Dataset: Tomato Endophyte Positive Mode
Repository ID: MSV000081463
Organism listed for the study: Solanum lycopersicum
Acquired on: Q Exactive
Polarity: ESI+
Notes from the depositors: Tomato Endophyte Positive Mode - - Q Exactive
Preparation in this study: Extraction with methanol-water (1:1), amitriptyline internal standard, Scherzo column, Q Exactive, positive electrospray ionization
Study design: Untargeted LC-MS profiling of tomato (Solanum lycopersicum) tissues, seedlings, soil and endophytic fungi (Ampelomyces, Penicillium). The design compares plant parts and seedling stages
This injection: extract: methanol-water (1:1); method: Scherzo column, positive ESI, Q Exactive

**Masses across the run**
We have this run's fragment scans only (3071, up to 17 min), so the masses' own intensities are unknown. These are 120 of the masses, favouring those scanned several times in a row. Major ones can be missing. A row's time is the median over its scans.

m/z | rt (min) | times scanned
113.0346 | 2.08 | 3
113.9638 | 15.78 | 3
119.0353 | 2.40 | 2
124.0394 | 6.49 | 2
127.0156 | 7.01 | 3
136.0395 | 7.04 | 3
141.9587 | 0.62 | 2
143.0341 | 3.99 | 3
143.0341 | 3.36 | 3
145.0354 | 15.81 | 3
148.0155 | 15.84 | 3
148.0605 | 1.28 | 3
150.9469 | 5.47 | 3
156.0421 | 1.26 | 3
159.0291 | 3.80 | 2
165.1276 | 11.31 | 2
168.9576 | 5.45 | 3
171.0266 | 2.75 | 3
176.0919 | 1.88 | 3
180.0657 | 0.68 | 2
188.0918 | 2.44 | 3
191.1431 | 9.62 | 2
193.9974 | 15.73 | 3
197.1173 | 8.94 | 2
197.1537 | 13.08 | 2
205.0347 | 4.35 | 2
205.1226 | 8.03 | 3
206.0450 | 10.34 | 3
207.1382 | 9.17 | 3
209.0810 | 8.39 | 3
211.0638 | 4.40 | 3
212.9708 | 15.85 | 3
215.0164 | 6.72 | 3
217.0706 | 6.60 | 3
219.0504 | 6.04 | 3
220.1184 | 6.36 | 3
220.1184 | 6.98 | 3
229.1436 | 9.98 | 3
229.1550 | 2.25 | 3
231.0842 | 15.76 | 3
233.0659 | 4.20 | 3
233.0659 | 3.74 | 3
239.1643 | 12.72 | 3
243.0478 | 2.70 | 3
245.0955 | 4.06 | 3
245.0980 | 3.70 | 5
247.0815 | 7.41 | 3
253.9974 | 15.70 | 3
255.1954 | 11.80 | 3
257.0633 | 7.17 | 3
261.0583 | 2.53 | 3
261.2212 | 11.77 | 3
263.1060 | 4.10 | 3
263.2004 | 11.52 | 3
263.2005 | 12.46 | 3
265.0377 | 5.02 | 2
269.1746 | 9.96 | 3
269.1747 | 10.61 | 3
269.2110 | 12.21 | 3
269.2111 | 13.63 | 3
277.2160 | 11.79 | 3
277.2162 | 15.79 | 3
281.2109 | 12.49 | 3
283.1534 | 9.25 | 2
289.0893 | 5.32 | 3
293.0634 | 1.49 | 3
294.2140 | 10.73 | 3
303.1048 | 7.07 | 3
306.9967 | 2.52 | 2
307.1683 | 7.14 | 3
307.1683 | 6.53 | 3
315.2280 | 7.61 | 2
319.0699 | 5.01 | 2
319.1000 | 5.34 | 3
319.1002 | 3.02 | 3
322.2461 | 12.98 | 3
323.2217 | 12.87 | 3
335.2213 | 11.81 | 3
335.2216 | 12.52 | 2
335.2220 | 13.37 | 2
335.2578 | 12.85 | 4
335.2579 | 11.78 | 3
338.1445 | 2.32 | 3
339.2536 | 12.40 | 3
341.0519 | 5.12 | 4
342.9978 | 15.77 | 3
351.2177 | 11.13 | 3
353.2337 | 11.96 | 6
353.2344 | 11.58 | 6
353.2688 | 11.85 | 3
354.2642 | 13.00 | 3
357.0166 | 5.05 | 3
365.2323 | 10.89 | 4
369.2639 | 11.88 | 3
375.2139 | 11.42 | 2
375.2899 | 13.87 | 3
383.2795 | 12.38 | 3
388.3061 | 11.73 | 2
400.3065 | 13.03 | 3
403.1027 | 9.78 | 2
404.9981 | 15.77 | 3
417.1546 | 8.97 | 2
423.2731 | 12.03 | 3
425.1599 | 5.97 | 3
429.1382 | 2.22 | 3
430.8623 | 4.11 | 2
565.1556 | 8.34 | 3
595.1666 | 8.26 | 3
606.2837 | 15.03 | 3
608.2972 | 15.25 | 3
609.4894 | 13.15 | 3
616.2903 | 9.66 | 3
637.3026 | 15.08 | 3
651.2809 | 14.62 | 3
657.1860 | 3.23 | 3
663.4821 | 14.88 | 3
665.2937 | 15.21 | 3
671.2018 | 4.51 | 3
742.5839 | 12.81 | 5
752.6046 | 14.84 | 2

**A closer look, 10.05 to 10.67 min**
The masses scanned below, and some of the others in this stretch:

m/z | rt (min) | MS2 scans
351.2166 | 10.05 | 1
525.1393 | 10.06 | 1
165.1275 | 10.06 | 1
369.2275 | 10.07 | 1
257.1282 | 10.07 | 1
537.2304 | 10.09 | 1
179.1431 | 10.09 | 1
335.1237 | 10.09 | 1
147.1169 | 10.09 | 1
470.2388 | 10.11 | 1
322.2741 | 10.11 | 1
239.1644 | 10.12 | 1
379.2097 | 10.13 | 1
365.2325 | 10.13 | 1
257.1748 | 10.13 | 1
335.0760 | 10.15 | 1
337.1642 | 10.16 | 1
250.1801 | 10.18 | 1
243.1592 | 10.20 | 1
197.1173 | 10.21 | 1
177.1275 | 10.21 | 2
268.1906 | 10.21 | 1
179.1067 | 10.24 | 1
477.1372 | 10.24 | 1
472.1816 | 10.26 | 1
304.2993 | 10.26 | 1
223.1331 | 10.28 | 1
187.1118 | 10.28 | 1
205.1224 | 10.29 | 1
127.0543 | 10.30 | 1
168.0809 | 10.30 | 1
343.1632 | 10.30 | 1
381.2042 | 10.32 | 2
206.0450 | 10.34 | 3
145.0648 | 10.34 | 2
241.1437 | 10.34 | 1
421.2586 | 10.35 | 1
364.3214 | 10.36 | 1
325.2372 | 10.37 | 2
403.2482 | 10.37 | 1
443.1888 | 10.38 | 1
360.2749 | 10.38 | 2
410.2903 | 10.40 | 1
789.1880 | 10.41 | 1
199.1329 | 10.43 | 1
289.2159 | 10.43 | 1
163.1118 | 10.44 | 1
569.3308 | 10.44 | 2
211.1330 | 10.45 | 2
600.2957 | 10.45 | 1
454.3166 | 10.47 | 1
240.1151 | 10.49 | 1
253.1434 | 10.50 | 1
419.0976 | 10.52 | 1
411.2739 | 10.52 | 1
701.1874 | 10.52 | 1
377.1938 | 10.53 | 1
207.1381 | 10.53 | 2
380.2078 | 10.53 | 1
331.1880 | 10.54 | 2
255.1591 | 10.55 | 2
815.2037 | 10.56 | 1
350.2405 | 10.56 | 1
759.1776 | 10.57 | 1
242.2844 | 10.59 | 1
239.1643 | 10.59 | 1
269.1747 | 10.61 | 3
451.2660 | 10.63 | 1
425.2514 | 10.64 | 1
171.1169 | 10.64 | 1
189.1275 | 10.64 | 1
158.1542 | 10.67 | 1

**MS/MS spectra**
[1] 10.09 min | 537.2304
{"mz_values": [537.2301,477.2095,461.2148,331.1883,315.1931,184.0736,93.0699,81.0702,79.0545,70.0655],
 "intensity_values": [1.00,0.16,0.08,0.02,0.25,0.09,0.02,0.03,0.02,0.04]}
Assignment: Losses from the precursor: C2H4O2 to 477.2095. By mass alone: 93.0699 C7H9+, 81.0702 C6H9+, 79.0545 C6H7+, 70.0655 C4H8N+.

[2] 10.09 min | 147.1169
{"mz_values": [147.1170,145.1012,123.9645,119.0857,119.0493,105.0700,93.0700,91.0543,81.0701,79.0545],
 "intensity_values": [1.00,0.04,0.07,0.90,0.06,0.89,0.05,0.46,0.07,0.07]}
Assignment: Composition C11H15+; not identified further. (p = 1.00).
Peaks:
79.0545 C6H7+
81.0701 C6H9+
91.0543 C7H7+
93.0700 C7H9+
105.0700 C8H9+
119.0857 C9H11+
147.1170 C11H15+ (precursor)

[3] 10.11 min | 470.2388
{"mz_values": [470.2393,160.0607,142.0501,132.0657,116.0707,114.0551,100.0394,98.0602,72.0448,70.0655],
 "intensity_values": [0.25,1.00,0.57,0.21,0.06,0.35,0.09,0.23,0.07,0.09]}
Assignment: Ion formula probably C23H36NO9+. (p = 0.80).
Peaks:
70.0655 C4H8N+
72.0448 C3H6NO+
98.0602 C5H8NO+
100.0394 C4H6NO2+
114.0551 C5H8NO2+
116.0707 C5H10NO2+
132.0657 C5H10NO3+
142.0501 C6H8NO3+
160.0607 C6H10NO4+
470.2393 C23H36NO9+ (precursor)

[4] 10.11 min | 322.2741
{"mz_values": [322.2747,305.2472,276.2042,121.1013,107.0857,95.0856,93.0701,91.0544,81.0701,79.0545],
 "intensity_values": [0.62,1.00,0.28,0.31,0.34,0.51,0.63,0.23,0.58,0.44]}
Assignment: Composition C20H36NO2+; not identified further. (p = 1.00).
Peaks:
79.0545 C6H7+
81.0701 C6H9+
91.0544 C7H7+
93.0701 C7H9+
95.0856 C7H11+
107.0857 C8H11+
305.2472 C20H33O2+
322.2747 C20H36NO2+ (precursor)

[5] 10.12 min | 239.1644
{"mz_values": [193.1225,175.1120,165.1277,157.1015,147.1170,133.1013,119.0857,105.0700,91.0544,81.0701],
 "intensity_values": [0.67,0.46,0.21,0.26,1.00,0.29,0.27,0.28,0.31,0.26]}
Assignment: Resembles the [M+H]+ spectrum of Methyl jasmonate (CCC=CCC1C(=O)CCC1CC(=O)OC, m/z 225.1485); the precursor differs by +CH2. Likely C14H22O3, observed as [M+H]+. The formula is firmer than the structure.
Peaks:
81.0701 C6H9+
91.0544 C7H7+
105.0700 C8H9+
119.0857 C9H11+
133.1013 C10H13+
147.1170 C11H15+
165.1277 C11H17O+
175.1120 C12H15O+
193.1225 C12H17O2+

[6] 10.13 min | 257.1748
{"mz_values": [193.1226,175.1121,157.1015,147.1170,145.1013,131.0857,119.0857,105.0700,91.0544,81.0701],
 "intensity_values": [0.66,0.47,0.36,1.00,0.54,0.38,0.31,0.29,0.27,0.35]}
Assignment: Composition C14H25O4+; not identified further. (p = 1.00). Likely class: Fatty Acyls.
Peaks:
81.0701 C6H9+
91.0544 C7H7+
105.0700 C8H9+
119.0857 C9H11+
131.0857 C10H11+
145.1013 C11H13+
147.1170 C11H15+
157.1015 C12H13+
175.1121 C12H15O+
193.1226 C12H17O2+

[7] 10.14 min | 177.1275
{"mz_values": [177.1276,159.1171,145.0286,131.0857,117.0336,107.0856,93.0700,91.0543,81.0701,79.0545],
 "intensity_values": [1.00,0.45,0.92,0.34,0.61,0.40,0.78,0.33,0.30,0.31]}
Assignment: Composition C12H17O+; not identified further. (p = 1.00).
Peaks:
79.0545 C6H7+
81.0701 C6H9+
91.0543 C7H7+
93.0700 C7H9+
107.0856 C8H11+
131.0857 C10H11+
159.1171 C12H15+
177.1276 C12H17O+ (precursor)

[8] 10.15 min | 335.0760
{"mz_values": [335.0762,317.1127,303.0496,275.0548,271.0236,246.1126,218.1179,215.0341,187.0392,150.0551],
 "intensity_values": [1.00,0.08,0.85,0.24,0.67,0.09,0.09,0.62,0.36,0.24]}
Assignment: Ion C16H15O8+, likely [M+H]+ of C16H14O8; structure open. (p = 0.81).
Peaks:
187.0392 C11H7O3+
215.0341 C12H7O4+
275.0548 C14H11O6+
303.0496 C15H11O7+
335.0762 C16H15O8+ (precursor)

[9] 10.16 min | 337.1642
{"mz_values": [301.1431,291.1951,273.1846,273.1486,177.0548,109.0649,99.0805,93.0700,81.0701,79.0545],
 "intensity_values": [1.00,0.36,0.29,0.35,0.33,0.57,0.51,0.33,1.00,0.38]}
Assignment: Ion C18H25O6+, likely [M+H]+ of C18H24O6; structure open. (p = 0.84).
Peaks:
79.0545 C6H7+
81.0701 C6H9+
93.0700 C7H9+
99.0805 C6H11O+
109.0649 C7H9O+
177.0548 C10H9O3+
273.1486 C17H21O3+
301.1431 C18H21O4+

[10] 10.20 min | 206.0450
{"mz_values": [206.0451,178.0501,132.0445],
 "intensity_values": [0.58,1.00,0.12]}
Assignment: [M+H]+ of C10H7NO4; best candidate, uncertain: xanthurenic acid, O=C(O)c1cc(O)c2cccc(O)c2n1. (p = 0.65). Likely class: Quinolines and derivatives.
Peaks:
132.0445 C8H6NO+
178.0501 C9H8NO3+
206.0451 C10H8NO4+ (precursor)
Possible structures for C10H7NO4 [M+H]+ (probability):
xanthurenic acid, O=C(O)c1cc(O)c2cccc(O)c2n1 (0.65)
6-hydroxykynurenic acid, O=C(O)c1cc(=O)c2cc(O)ccc2[nH]1 (0.04)
(8-hydroxy-4-oxo-1H-quinolin-2-yl) formate, O=COc1cc(=O)c2cccc(O)c2[nH]1 (0.03)
something else (0.28)

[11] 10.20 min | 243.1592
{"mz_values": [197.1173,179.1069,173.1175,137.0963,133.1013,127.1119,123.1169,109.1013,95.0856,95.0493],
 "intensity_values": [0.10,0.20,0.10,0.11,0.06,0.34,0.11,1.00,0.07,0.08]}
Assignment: Ion C13H23O4+, likely [M+H]+ of C13H22O4; structure open. (p = 0.99).
Peaks:
95.0493 C6H7O+
95.0856 C7H11+
109.1013 C8H13+
123.1169 C9H15+
127.1119 C8H15O+
133.1013 C10H13+
137.0963 C9H13O+
173.1175 C9H17O3+
179.1069 C11H15O2+
197.1173 C11H17O3+
Possible structures for C13H22O4 [M+H]+ (probability):
CCOC(=O)CC12OC(CCC1C)C(C)(C)O2 (0.05)
ethyl 3-methyl-2-(6-oxoheptyl)oxirane-2-carboxylate, CCOC(=O)C1(CCCCCC(C)=O)OC1C (0.03)
something else (0.92)

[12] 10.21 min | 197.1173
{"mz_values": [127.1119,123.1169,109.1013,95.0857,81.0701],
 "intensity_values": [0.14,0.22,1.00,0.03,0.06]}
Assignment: Composition C11H17O3+; not identified further. (p = 0.99).
Peaks:
81.0701 C6H9+
109.1013 C8H13+
123.1169 C9H15+
127.1119 C8H15O+

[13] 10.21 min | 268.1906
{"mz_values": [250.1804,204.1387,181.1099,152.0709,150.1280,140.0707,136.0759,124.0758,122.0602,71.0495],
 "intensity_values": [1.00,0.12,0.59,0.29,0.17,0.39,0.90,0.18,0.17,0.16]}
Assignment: Ion C15H26NO3+, likely [M+H]+ of C15H25NO3; structure open. (p = 0.96).
Peaks:
71.0495 C4H7O+
122.0602 C7H8NO+
124.0758 C7H10NO+
136.0759 C8H10NO+
140.0707 C7H10NO2+
150.1280 C10H16N+
152.0709 C8H10NO2+
181.1099 C10H15NO2+•
204.1387 C13H18NO+
250.1804 C15H24NO2+

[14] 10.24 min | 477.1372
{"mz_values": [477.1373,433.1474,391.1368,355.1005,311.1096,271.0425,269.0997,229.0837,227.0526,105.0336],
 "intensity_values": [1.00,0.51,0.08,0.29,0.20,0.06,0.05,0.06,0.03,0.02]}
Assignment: Ion C21H26NaO11+, likely [M+Na]+ of C21H26O11; structure open. (p = 0.98).
Peaks:
227.0526 C8H12NaO6+
229.0837 C12H14NaO3+
269.0997 C11H18NaO6+
271.0425 C9H12NaO8+
311.1096 C13H20NaO7+
355.1005 C14H20NaO9+
391.1368 C18H24NaO8+
433.1474 C20H26NaO9+
477.1373 C21H26NaO11+ (precursor)
Possible structures for C21H26O11 [M+Na]+ (probability):
CC(=CCOC(=O)c1ccccc1)COC1OC(COC(=O)CC(=O)O)C(O)C(O)C1O (in silico) (0.15)
something else (0.85)

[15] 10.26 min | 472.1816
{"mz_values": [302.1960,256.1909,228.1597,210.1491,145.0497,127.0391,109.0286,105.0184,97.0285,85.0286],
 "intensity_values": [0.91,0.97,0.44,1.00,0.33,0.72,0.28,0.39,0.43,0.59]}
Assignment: Elutes with scan 14, and together they fit one molecule, C21H26O11, as [M+Na]+ there and [M+NH4]+ here. That would make the ion C21H30NO11+.
Peaks:
85.0286 C4H5O2+
97.0285 C5H5O2+
105.0184 C3H5O4+
109.0286 C6H5O2+
127.0391 C6H7O3+
145.0497 C6H9O4+
210.1491 C12H20NO2+
228.1597 C12H22NO3+
256.1909 C14H26NO3+

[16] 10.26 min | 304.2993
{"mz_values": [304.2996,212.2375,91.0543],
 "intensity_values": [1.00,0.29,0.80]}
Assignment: Composition C21H38N+; not identified further. (p = 1.00). Likely class: Benzene and substituted derivatives.
Peaks:
91.0543 C7H7+
212.2375 C14H30N+
304.2996 C21H38N+ (precursor)

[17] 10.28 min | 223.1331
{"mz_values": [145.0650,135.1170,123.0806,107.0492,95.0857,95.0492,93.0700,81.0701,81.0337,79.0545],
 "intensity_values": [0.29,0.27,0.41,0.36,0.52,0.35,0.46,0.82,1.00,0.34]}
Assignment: Composition C13H19O3+; not identified further. (p = 1.00).
Peaks:
79.0545 C6H7+
81.0337 C5H5O+
81.0701 C6H9+
93.0700 C7H9+
95.0492 C6H7O+
95.0857 C7H11+
107.0492 C7H7O+
123.0806 C8H11O+
135.1170 C10H15+
145.0650 C10H9O+

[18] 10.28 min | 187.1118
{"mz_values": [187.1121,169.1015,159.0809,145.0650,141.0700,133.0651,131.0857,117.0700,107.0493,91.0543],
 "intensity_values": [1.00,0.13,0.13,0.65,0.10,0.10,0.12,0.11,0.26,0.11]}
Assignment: Composition C13H15O+; not identified further. (p = 0.99).
Peaks:
91.0543 C7H7+
107.0493 C7H7O+
117.0700 C9H9+
131.0857 C10H11+
133.0651 C9H9O+
141.0700 C11H9+
145.0650 C10H9O+
159.0809 C11H11O+
169.1015 C13H13+
187.1121 C13H15O+ (precursor)

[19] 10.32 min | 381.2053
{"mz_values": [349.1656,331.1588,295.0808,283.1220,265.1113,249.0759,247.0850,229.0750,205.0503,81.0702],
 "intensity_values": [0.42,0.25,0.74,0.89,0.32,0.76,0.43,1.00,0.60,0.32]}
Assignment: Ion C22H30NaO4+, likely [M+Na]+ of C22H30O4; structure open.

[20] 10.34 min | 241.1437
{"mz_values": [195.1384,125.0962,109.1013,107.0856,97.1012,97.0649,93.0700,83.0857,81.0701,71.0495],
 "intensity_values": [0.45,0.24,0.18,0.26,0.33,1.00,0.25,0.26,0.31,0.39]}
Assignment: A weak lead: FA 13:3;O2, C13H20O4, [M+H]+. (p = 0.50).
Peaks:
71.0495 C4H7O+
81.0701 C6H9+
83.0857 C6H11+
93.0700 C7H9+
97.0649 C6H9O+
97.1012 C7H13+
107.0856 C8H11+
109.1013 C8H13+
125.0962 C8H13O+
195.1384 C12H19O2+

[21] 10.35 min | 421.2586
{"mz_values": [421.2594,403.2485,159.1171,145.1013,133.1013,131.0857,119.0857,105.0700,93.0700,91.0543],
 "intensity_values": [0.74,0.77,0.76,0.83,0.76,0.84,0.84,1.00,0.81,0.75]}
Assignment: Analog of Bufalin (CC12CCC(O)CC1CCC1C2CCC2(C)C(c3ccc(=O)oc3)CCC12O); mass difference +34.0055, +H2O2. Formula C24H36O6, [M+H]+. Likely change: two hydroxyls across a double bond. The formula is firmer than the structure.
Peaks:
91.0543 C7H7+
93.0700 C7H9+
105.0700 C8H9+
119.0857 C9H11+
131.0857 C10H11+
133.1013 C10H13+
145.1013 C11H13+
159.1171 C12H15+
403.2485 C24H35O5+
421.2594 C24H37O6+ (precursor)

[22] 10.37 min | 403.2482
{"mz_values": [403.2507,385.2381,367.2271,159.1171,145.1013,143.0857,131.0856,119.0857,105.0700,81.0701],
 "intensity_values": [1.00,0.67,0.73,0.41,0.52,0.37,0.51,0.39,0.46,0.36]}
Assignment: Elutes with scan 21, and the two masses fit one molecule, C24H36O6, as [M+H]+ there and [M+H-H2O]+ here. The ion is then C24H35O5+.
Peaks:
81.0701 C6H9+
105.0700 C8H9+
119.0857 C9H11+
131.0856 C10H11+
143.0857 C11H11+
145.1013 C11H13+
159.1171 C12H15+
367.2271 C24H31O3+
385.2381 C24H33O4+
403.2507 C24H35O5+ (precursor)

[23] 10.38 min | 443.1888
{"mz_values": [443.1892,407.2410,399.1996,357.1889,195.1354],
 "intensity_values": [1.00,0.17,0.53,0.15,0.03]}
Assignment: Ion C19H32NaO10+, likely [M+Na]+ of C19H32O10; structure open. (p = 0.96).
Peaks:
195.1354 C10H20NaO2+
357.1889 C16H30NaO7+
399.1996 C18H32NaO8+
443.1892 C19H32NaO10+ (precursor)

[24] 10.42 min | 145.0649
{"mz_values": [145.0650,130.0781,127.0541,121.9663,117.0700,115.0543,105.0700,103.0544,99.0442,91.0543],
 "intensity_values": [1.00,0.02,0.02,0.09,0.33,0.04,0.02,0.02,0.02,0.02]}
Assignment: Composition C10H9O+; not identified further. (p = 1.00).
Peaks:
91.0543 C7H7+
103.0544 C8H7+
115.0543 C9H7+
117.0700 C9H9+
127.0541 C10H7+
145.0650 C10H9O+ (precursor)

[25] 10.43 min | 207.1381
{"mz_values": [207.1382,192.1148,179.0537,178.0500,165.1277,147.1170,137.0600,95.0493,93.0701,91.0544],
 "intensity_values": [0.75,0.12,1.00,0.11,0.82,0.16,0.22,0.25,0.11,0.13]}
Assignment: Composition C13H19O2+; not identified further. (p = 0.98).
Peaks:
91.0544 C7H7+
93.0701 C7H9+
95.0493 C6H7O+
137.0600 C8H9O2+
147.1170 C11H15+
165.1277 C11H17O+
192.1148 C12H16O2+•
207.1382 C13H19O2+ (precursor)

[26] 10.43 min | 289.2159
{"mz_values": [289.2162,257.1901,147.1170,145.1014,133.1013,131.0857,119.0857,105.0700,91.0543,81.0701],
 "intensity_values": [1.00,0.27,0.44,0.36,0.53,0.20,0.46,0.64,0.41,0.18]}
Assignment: Composition C19H29O2+; not identified further. (p = 1.00).
Peaks:
81.0701 C6H9+
91.0543 C7H7+
105.0700 C8H9+
119.0857 C9H11+
131.0857 C10H11+
133.1013 C10H13+
145.1014 C11H13+
147.1170 C11H15+
257.1901 C18H25O+
289.2162 C19H29O2+ (precursor)

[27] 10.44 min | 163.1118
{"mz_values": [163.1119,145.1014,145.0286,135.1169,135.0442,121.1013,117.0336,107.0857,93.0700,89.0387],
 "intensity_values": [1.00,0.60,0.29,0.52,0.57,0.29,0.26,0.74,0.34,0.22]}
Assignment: Composition C11H15O+; not identified further. (p = 1.00).
Peaks:
89.0387 C7H5+
93.0700 C7H9+
107.0857 C8H11+
135.1169 C10H15+
145.1014 C11H13+
163.1119 C11H15O+ (precursor)

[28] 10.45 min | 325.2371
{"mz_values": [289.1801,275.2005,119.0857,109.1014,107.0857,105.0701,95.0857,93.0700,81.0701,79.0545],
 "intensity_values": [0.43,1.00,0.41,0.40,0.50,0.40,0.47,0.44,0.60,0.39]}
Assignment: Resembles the [M+H-H2O]+ spectrum of FA 18:2;O3 (m/z 311.2217); the precursor differs by +CH2. Ion formula C19H33O4+. The link is tentative.
Peaks:
79.0545 C6H7+
81.0701 C6H9+
93.0700 C7H9+
95.0857 C7H11+
105.0701 C8H9+
107.0857 C8H11+
109.1014 C8H13+
119.0857 C9H11+
275.2005 C18H27O2+

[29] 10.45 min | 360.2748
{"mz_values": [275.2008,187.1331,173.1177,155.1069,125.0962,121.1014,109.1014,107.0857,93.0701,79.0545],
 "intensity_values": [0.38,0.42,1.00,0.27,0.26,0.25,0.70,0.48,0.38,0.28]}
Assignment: Ion C19H38NO5+, likely [M+NH4]+ of C19H34O5; structure open. (p = 0.98). Likely class: Fatty Acyls.
Peaks:
79.0545 C6H7+
93.0701 C7H9+
107.0857 C8H11+
109.1014 C8H13+
125.0962 C8H13O+
155.1069 C9H15O2+
173.1177 C9H17O3+
187.1331 C10H19O3+
275.2008 C18H27O2+

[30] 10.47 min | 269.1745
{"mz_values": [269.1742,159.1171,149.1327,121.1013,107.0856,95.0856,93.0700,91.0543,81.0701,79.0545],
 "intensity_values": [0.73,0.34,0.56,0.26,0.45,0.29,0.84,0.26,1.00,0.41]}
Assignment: Composition C15H25O4+; not identified further. (p = 1.00).
Peaks:
79.0545 C6H7+
81.0701 C6H9+
91.0543 C7H7+
93.0700 C7H9+
95.0856 C7H11+
107.0856 C8H11+
149.1327 C11H17+
159.1171 C12H15+
269.1742 C15H25O4+ (precursor)

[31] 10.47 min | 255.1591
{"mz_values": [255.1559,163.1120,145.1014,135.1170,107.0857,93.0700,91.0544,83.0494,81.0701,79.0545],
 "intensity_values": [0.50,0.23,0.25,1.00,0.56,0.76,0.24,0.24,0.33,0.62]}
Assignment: Candidate ion formulas, none certain: C14H23O4+, score 0.86. Under C14H23O4+: assigned ions: 163.1120 C11H15O+, 145.1014 C11H13+, 135.1170 C10H15+, 107.0857 C8H11+, 93.0700 C7H9+, 91.0544 C7H7+, 83.0494 C5H7O+, 81.0701 C6H9+, 79.0545 C6H7+.

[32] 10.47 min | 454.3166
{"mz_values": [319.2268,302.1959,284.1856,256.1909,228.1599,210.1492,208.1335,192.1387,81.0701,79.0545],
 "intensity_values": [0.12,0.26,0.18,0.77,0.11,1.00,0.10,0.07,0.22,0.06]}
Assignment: Composition C25H44NO6+; not identified further. (p = 0.97).
Peaks:
79.0545 C6H7+
81.0701 C6H9+
192.1387 C12H18NO+
208.1335 C12H18NO2+
210.1492 C12H20NO2+
228.1599 C12H22NO3+
256.1909 C14H26NO3+
284.1856 C15H26NO4+
302.1959 C15H28NO5+
319.2268 C20H31O3+

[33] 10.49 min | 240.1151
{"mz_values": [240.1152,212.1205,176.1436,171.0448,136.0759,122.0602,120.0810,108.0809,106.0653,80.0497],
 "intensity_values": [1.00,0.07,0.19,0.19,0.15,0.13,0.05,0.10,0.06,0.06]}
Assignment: Ion formula probably C13H19ClNO+. (p = 0.63).
Peaks:
80.0497 C5H6N+
106.0653 C7H8N+
108.0809 C7H10N+
120.0810 C8H10N+
122.0602 C7H8NO+
136.0759 C8H10NO+
171.0448 C8H10ClNO+•
176.1436 C12H18N+
212.1205 C12H19ClN+
240.1152 C13H19ClNO+ (precursor)

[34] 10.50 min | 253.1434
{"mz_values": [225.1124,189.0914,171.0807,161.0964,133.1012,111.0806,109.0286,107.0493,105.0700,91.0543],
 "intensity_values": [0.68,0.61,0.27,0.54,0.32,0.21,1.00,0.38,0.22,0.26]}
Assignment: Ion C14H21O4+, likely [M+H]+ of C14H20O4; structure open. (p = 0.78).
Peaks:
91.0543 C7H7+
105.0700 C8H9+
107.0493 C7H7O+
109.0286 C6H5O2+
111.0806 C7H11O+
133.1012 C10H13+
161.0964 C11H13O+
171.0807 C12H11O+
189.0914 C12H13O2+
225.1124 C12H17O4+
Possible structures for C14H20O4 [M+H]+ (probability):
ethyl 7-(3,5-dioxocyclopenten-1-yl)heptanoate, CCOC(=O)CCCCCCC1=CC(=O)CC1=O (0.08)
CCOC(=O)CCCCCCC1C(=O)C=CC1=O (in silico) (0.08)
something else (0.84)

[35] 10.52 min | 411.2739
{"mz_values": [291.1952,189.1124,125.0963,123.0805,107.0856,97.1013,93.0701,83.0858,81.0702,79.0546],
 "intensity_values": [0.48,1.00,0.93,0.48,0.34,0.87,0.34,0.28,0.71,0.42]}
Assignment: Ion formula probably C23H39O6+. (p = 0.63).
Peaks:
79.0546 C6H7+
81.0702 C6H9+
83.0858 C6H11+
93.0701 C7H9+
97.1013 C7H13+
107.0856 C8H11+
123.0805 C8H11O+
125.0963 C8H13O+
189.1124 C9H17O4+
291.1952 C18H27O3+

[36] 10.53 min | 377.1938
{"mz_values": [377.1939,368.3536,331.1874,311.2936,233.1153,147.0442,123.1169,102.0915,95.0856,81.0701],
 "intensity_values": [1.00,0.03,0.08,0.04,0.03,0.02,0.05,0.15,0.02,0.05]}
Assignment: Losses from the precursor: CH2O2 to 331.1874. By mass alone: 123.1169 C9H15+, 102.0915 C5H12NO+, 95.0856 C7H11+, 81.0701 C6H9+.

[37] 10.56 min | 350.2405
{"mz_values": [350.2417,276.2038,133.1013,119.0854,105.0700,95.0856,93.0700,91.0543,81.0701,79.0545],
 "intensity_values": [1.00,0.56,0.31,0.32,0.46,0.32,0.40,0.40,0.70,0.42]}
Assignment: A weak lead: MG 18:4;O, C21H34O5, [M+H-H2O]+. The selected precursor is its M+1 isotope peak. (p = 0.54)

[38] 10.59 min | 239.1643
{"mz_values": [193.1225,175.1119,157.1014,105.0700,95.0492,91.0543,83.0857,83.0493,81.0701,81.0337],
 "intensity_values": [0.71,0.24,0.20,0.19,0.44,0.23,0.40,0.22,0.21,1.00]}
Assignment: Ion C14H23O3+, likely [M+H]+ of C14H22O3; structure open. (p = 0.99).
Peaks:
81.0337 C5H5O+
81.0701 C6H9+
83.0493 C5H7O+
83.0857 C6H11+
91.0543 C7H7+
95.0492 C6H7O+
105.0700 C8H9+
157.1014 C12H13+
175.1119 C12H15O+
193.1225 C12H17O2+
Possible structures for C14H22O3 [M+H]+ (probability):
CCOC(=O)CCCCCCCc1ccco1 (in silico) (0.13)
ethyl 7-(2-oxocyclopent-3-en-1-yl)heptanoate, CCOC(=O)CCCCCCC1CC=CC1=O (0.03)
something else (0.84)

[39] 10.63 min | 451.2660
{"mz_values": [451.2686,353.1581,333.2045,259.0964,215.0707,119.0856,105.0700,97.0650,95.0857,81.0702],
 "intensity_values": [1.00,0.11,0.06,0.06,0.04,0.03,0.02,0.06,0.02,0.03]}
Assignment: Candidate ion formulas, none certain: C23H40NaO7+, score 0.09. By mass alone: 119.0856 C9H11+, 105.0700 C8H9+, 97.0650 C6H9O+, 95.0857 C7H11+, 81.0702 C6H9+.

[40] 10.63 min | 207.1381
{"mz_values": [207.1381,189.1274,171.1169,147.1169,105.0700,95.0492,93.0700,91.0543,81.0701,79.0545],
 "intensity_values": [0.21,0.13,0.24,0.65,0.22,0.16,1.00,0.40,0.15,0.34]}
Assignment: Composition C13H19O2+; not identified further. (p = 1.00).
Peaks:
79.0545 C6H7+
81.0701 C6H9+
91.0543 C7H7+
93.0700 C7H9+
95.0492 C6H7O+
105.0700 C8H9+
147.1169 C11H15+
171.1169 C13H15+
189.1274 C13H17O+
207.1381 C13H19O2+ (precursor)

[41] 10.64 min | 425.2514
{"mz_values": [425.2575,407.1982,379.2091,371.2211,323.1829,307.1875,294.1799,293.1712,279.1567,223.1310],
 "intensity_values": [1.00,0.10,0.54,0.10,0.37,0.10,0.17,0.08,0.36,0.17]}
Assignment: Candidate ion formulas, none certain: C21H38NaO7+, score 0.29. Losses from the precursor: C2H6O to 379.2091, 3 H2O to 371.2211.

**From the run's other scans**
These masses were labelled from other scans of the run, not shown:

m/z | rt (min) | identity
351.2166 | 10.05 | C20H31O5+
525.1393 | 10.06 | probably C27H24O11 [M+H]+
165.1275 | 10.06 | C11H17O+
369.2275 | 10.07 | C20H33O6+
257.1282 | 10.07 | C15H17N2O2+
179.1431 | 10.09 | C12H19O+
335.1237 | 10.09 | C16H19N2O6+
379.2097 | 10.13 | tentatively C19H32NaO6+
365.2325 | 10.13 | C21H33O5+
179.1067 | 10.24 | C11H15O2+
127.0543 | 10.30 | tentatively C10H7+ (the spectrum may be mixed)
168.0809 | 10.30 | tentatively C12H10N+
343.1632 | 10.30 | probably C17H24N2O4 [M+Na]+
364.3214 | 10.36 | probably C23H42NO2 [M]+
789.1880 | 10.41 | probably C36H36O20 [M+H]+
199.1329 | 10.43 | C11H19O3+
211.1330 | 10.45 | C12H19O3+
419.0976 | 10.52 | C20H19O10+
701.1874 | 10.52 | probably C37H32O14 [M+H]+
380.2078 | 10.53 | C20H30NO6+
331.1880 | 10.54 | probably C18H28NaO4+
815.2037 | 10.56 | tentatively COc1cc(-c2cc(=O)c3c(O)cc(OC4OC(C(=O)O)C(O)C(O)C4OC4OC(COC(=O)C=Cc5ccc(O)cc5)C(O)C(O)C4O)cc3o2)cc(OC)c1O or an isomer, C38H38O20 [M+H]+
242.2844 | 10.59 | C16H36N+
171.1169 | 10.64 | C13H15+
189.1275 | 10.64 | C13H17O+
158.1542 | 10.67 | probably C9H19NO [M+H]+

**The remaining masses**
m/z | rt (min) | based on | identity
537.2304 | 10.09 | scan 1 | not assigned
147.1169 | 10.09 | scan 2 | C11H15+
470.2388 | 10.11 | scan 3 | tentatively C23H36NO9+
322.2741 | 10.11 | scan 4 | C20H36NO2+
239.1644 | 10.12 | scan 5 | probably C14H22O3 [M+H]+
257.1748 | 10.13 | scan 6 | C14H25O4+
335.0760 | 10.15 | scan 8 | probably C16H14O8 [M+H]+
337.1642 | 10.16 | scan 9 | probably C18H24O6 [M+H]+
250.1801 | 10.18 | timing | probably [M+H-H2O]+ of the molecule that gives 268.1906 (C15H25NO3)
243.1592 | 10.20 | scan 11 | probably C13H22O4 [M+H]+
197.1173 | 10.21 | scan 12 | C11H17O3+
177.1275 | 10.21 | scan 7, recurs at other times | C12H17O+ (perhaps background, or a peak's tail)
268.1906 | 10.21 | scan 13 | probably C15H25NO3 [M+H]+
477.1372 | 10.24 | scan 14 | probably C21H26O11 [M+Na]+
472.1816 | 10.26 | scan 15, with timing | probably [M+NH4]+ of the molecule that gives 477.1372 (C21H26O11)
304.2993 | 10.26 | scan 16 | C21H38N+
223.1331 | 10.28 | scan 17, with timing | probably [M+H-H2O]+ of the molecule that gives 241.1437 (tentatively FA 13:3;O2)
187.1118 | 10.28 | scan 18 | C13H15O+
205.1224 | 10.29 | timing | probably [M+H-2H2O]+ of the molecule that gives 241.1437 (tentatively FA 13:3;O2)
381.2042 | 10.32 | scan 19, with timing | probably C22H30O4 [M+Na]+, though it may just be [M+K]+ of the molecule that gives 360.2749 (C19H34O5)
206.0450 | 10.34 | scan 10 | tentatively xanthurenic acid, C10H7NO4 [M+H]+
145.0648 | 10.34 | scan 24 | C10H9O+
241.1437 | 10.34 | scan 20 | tentatively FA 13:3;O2, C13H20O4 [M+H]+
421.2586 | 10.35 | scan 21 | probably C24H36O6 [M+H]+
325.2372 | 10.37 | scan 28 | C19H33O4+
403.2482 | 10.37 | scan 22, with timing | probably [M+H-H2O]+ of the molecule that gives 421.2586 (C24H36O6)
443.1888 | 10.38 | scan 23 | probably C19H32O10 [M+Na]+
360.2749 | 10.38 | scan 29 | probably C19H34O5 [M+NH4]+
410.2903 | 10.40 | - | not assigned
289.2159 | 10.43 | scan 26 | C19H29O2+
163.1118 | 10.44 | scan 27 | C11H15O+
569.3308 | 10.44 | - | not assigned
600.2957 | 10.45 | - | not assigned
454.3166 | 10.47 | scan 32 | C25H44NO6+
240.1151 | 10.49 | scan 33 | tentatively C13H19ClNO+
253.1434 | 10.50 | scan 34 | probably C14H20O4 [M+H]+
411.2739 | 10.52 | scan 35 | tentatively C23H39O6+
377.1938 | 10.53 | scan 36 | not assigned
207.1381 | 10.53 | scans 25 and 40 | C13H19O2+
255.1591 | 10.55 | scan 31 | not assigned
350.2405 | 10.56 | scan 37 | perhaps an isotope peak of C21H33O4+
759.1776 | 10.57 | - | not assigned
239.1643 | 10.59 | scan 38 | probably C14H22O3 [M+H]+
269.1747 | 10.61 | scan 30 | C15H25O4+
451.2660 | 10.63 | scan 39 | not assigned
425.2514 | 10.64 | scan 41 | not assigned

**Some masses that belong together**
- At 10.21 min, 2 masses probably come from one molecule, C15H25NO3: 268.1906 [M+H]+ and 250.1801 [M+H-H2O]+.
- At 10.24 min, 2 masses probably come from one molecule, C21H26O11: 477.1372 [M+Na]+ and 472.1816 [M+NH4]+.
- At 10.34 min, 3 masses probably come from one molecule, tentatively FA 13:3;O2 (C13H20O4): 241.1437 [M+H]+, 223.1331 [M+H-H2O]+ and 205.1224 [M+H-2H2O]+.
- At 10.35 min, 2 masses probably come from one molecule, C24H36O6: 421.2586 [M+H]+ and 403.2482 [M+H-H2O]+.